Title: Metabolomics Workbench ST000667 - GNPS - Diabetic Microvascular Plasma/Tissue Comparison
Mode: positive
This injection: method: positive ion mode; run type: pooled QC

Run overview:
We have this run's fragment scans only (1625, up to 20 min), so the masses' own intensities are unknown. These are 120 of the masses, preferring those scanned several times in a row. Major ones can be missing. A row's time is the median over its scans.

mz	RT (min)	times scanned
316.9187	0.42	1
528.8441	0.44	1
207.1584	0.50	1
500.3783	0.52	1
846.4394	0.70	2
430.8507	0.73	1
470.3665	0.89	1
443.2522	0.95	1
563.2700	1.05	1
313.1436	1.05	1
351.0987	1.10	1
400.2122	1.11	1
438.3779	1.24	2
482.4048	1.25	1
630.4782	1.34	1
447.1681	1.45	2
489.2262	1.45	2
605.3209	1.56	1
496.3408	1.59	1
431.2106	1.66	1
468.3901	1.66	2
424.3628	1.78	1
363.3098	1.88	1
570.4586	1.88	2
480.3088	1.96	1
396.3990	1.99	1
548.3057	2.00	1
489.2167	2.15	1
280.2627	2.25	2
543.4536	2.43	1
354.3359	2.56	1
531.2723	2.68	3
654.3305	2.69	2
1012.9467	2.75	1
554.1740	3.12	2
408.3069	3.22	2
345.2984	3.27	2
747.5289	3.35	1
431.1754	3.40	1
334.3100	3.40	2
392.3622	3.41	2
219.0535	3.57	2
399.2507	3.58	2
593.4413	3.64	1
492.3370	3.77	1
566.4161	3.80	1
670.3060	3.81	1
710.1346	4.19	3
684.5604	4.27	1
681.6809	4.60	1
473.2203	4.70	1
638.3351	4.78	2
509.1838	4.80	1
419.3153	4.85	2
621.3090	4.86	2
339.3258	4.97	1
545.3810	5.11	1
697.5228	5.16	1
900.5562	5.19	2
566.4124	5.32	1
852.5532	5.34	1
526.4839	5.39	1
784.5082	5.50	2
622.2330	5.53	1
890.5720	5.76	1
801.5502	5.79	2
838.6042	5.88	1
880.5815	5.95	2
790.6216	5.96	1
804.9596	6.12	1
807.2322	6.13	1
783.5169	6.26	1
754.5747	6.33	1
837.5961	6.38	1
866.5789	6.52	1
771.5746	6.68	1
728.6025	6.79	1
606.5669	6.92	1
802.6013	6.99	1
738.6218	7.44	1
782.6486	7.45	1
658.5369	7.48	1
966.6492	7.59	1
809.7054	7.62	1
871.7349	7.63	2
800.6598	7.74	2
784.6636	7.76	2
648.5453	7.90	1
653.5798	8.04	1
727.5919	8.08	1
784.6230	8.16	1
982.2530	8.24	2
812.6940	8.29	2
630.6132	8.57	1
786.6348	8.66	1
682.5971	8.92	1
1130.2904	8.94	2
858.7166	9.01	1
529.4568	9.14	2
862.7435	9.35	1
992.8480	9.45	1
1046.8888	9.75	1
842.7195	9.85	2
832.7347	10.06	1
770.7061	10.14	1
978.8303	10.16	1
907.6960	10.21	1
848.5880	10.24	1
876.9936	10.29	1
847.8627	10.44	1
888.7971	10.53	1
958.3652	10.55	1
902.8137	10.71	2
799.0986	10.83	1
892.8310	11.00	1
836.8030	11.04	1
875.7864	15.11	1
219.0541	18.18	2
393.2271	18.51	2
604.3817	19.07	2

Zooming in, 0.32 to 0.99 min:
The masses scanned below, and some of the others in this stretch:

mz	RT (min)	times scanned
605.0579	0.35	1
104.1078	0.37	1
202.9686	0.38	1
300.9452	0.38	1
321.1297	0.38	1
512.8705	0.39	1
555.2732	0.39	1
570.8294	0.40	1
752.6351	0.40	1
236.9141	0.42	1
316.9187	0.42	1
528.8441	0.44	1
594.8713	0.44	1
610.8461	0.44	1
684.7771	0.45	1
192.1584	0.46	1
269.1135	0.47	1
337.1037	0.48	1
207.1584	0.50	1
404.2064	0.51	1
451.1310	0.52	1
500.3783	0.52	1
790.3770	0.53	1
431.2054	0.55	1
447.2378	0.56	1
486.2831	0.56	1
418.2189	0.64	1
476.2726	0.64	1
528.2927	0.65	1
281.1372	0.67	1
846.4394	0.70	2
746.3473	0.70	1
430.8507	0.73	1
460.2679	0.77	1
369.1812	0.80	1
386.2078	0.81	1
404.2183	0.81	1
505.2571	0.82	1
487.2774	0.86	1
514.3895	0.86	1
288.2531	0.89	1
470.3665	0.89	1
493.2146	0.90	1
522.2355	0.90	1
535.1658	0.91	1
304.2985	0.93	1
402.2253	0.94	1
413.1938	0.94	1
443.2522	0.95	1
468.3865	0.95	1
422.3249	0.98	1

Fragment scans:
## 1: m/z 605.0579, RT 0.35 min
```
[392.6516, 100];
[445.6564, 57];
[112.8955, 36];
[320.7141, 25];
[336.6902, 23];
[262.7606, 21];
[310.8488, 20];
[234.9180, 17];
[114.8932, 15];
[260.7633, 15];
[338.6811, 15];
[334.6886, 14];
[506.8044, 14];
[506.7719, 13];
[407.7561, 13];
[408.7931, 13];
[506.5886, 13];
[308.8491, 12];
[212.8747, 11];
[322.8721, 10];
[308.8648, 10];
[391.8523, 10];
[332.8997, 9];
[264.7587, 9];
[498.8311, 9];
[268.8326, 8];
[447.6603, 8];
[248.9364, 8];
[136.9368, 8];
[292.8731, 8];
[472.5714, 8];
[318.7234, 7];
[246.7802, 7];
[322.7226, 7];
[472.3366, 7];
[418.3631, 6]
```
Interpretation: Reads as inorganic or metal-containing ion.

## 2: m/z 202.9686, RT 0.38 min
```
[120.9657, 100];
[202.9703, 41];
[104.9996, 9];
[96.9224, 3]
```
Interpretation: Likely salt cluster ion: C2H6O6PNa2+.

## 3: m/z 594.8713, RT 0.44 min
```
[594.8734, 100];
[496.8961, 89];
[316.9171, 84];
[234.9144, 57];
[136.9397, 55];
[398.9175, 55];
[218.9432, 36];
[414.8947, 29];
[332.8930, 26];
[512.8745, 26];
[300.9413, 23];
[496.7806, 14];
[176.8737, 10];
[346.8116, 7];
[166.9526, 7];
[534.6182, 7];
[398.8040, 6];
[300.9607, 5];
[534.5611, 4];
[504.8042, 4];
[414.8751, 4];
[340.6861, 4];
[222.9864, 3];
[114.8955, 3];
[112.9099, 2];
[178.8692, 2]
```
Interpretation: Reads as inorganic or metal-containing ion.

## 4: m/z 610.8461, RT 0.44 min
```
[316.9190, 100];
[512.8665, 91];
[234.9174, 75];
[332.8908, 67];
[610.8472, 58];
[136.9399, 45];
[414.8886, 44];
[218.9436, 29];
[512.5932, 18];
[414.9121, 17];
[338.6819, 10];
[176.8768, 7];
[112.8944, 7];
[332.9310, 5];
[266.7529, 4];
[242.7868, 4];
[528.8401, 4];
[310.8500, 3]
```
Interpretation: Reads as inorganic or metal-containing ion.

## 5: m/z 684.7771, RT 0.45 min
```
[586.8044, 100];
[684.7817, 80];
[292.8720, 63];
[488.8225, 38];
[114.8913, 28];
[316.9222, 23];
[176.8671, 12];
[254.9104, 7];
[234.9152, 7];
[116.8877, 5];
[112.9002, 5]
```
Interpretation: Reads as inorganic or metal-containing ion.

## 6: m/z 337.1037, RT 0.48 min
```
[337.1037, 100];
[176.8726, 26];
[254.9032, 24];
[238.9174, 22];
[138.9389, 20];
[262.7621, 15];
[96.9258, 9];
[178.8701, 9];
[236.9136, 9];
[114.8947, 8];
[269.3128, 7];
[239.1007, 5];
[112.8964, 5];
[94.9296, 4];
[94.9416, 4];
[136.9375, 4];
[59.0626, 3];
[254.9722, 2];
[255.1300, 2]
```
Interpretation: Ion formula probably C18H18NaO5+. This ion alone may not settle the call.

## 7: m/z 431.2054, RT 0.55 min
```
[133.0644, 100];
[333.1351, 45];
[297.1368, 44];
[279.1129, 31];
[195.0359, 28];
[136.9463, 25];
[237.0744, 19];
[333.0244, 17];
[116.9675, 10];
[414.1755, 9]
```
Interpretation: Ion formula probably C24H31O7+. This ion alone may not settle the call.

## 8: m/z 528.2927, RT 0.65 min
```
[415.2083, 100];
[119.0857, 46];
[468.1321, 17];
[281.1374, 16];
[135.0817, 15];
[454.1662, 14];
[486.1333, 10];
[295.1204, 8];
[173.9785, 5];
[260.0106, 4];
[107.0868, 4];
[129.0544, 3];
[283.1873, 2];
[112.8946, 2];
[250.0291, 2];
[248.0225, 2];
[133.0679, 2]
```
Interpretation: By mass alone: 135.0817 C9H11O+, 119.0857 C9H11+.

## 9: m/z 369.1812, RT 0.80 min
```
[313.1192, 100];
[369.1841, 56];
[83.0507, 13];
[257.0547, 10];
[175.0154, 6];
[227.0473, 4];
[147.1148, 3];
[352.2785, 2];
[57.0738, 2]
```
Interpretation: Ion formula probably C21H25N2O4+.
Fragment ions: 369.1841 precursor; 313.1192 C17H17N2O4+ (loss of C4H8); 257.0547 C13H9N2O4+

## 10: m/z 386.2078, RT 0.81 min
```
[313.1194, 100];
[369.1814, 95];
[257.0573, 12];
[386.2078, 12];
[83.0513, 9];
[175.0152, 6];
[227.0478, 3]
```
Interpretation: Ion formula probably C19H33NO5P+.
Fragment ions: 386.2078 precursor; 369.1814 C19H30O5P+ (loss of NH3); 313.1194 C15H22O5P+ (loss of C4H11N); 257.0573 C11H14O5P+; 175.0152 C6H8O4P+

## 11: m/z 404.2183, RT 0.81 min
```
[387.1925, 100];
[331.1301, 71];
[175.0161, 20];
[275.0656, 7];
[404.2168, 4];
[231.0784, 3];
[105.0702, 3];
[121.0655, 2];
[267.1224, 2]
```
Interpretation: Reads as metal adduct ion.

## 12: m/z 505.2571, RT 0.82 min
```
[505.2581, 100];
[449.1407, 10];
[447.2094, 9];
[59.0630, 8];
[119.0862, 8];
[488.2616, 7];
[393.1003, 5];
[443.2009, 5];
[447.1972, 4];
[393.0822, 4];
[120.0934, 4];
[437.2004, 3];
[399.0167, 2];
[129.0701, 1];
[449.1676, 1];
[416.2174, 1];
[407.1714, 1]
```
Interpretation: Losses from the precursor: C5H8 to 437.2004. By mass alone: 129.0701 C10H9+, 119.0862 C9H11+.

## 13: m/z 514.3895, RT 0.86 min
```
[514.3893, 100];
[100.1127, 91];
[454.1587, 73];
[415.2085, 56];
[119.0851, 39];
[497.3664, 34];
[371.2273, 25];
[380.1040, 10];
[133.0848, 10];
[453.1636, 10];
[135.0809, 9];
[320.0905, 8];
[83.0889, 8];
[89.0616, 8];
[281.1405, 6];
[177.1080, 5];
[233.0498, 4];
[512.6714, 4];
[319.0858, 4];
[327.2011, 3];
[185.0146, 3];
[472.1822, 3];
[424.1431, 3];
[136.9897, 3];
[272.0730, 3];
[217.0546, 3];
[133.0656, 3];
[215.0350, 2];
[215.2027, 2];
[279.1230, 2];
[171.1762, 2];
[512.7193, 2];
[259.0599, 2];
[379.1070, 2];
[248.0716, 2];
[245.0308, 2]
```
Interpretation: Ion formula probably C25H56NO9+. A better scan would help confirm this.
Fragment ions: 497.3664 C25H53O9+ (loss of NH3); 371.2273 C16H35O9+; 135.0809 C9H11O+; 119.0851 C9H11+

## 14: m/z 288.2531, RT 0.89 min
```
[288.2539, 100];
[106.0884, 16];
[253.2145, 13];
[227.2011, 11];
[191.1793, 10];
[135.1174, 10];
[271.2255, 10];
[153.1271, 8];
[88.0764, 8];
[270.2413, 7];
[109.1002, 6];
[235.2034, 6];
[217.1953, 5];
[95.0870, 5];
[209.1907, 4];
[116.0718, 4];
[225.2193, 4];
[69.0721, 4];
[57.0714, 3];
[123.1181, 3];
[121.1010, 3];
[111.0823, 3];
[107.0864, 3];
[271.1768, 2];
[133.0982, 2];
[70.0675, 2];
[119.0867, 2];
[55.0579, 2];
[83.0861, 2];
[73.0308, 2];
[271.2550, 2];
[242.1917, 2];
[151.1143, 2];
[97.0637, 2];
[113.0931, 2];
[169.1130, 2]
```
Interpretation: Composition C16H34NO3+; not identified further.

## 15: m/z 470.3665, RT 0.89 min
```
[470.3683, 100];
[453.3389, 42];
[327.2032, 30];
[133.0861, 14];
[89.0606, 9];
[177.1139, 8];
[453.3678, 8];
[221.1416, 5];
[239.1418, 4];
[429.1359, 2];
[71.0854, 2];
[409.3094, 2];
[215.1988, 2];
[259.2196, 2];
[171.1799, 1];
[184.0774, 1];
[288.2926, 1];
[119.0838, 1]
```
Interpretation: Ion C23H52NO8+, likely [M+NH4]+ of C23H48O8; structure open. Likely class: Organooxygen compounds.
Fragment ions: 470.3683 precursor; 327.2032 C14H31O8+; 221.1416 C13H19NO2+•; 177.1139 C8H17O4+; 133.0861 C6H13O3+; 89.0606 C4H9O2+; 71.0854 C5H11+
Ranked candidates for C23H48O8 [M+NH4]+: CCCCCCCCCOCCOCCOCCOCCOCCOCCOCCO, p=0.53; not listed, p=0.47

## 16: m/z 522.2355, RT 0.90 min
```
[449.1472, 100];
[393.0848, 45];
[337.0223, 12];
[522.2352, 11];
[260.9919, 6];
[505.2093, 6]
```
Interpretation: Ranked ion formulas (unconfirmed): C23H40NO10S+, score 0.59. If C23H40NO10S+: assigned ions: 505.2093 C23H37O10S+, 449.1472 C19H29O10S+, 393.0848 C15H21O10S+, 337.0223 C11H13O10S+, 260.9919 C5H9O10S+.

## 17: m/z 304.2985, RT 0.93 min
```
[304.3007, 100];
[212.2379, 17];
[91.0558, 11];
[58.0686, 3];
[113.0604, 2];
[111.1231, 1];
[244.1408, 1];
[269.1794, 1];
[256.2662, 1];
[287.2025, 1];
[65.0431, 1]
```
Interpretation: [M]+ of C21H38N; probably Benzododecinium, CCCCCCCCCCCC[N+](C)(C)Cc1ccccc1 or a near isomer. Likely class: Benzene and substituted derivatives. A better scan would help confirm this.
Fragment ions: 304.3007 precursor; 212.2379 C14H30N+ (loss of C7H8)

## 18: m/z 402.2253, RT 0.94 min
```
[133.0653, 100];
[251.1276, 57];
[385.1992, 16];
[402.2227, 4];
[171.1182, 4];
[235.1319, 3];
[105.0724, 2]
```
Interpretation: Ion formula probably C23H32NO5+.
Fragment ions: 251.1276 C14H19O4+; 133.0653 C9H9O+

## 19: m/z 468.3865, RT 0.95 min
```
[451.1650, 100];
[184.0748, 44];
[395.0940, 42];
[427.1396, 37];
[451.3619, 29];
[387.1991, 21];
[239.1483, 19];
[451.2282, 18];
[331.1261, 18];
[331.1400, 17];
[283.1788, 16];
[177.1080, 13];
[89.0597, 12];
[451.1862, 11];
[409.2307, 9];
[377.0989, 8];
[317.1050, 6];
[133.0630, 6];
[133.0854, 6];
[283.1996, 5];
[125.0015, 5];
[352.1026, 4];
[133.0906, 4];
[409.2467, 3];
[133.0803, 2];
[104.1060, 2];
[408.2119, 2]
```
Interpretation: Losses from the precursor: NH3 to 451.3619. By mass alone: 89.0597 C4H9O2+.

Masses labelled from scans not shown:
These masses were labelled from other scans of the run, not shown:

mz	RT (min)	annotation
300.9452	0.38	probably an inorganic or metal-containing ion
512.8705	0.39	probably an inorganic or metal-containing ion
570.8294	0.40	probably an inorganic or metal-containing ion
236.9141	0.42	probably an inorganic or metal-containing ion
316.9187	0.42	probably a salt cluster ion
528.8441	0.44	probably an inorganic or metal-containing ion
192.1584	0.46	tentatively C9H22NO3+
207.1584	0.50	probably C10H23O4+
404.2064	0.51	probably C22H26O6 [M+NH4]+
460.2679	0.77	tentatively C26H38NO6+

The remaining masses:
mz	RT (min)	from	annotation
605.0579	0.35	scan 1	probably an inorganic or metal-containing ion
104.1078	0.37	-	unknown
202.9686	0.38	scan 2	probably a salt cluster ion
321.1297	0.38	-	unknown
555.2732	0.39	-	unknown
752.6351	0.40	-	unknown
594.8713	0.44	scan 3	probably an inorganic or metal-containing ion
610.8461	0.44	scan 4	probably an inorganic or metal-containing ion
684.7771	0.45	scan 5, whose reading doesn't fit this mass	unknown
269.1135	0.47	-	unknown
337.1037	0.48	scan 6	tentatively C18H18NaO5+
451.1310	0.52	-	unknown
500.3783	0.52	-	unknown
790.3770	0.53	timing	probably [2M+NH4]+ of the molecule that gives 404.2064 (C22H26O6)
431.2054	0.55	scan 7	tentatively C24H31O7+
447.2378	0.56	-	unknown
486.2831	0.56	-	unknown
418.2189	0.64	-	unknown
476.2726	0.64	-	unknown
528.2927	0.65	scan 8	unknown
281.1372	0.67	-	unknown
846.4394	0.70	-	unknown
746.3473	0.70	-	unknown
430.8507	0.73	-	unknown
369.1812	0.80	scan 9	tentatively C21H25N2O4+
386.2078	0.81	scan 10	tentatively C19H33NO5P+
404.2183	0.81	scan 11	probably a metal adduct ion
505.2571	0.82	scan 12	unknown
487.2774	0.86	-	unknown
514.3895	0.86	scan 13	tentatively C25H56NO9+
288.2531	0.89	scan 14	probably C16H34NO3+
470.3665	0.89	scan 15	probably C23H48O8 [M+NH4]+
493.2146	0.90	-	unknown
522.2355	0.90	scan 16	unknown
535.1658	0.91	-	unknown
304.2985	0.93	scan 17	likely Benzododecinium or an isomer, C21H38N [M]+, usually a lab contaminant
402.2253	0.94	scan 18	tentatively C23H32NO5+
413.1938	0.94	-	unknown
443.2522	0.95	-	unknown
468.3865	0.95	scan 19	unknown
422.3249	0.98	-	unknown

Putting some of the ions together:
- At 0.51 min, 2 masses probably come from one molecule, C22H26O6: 404.2064 [M+NH4]+ and 790.3770 [2M+NH4]+.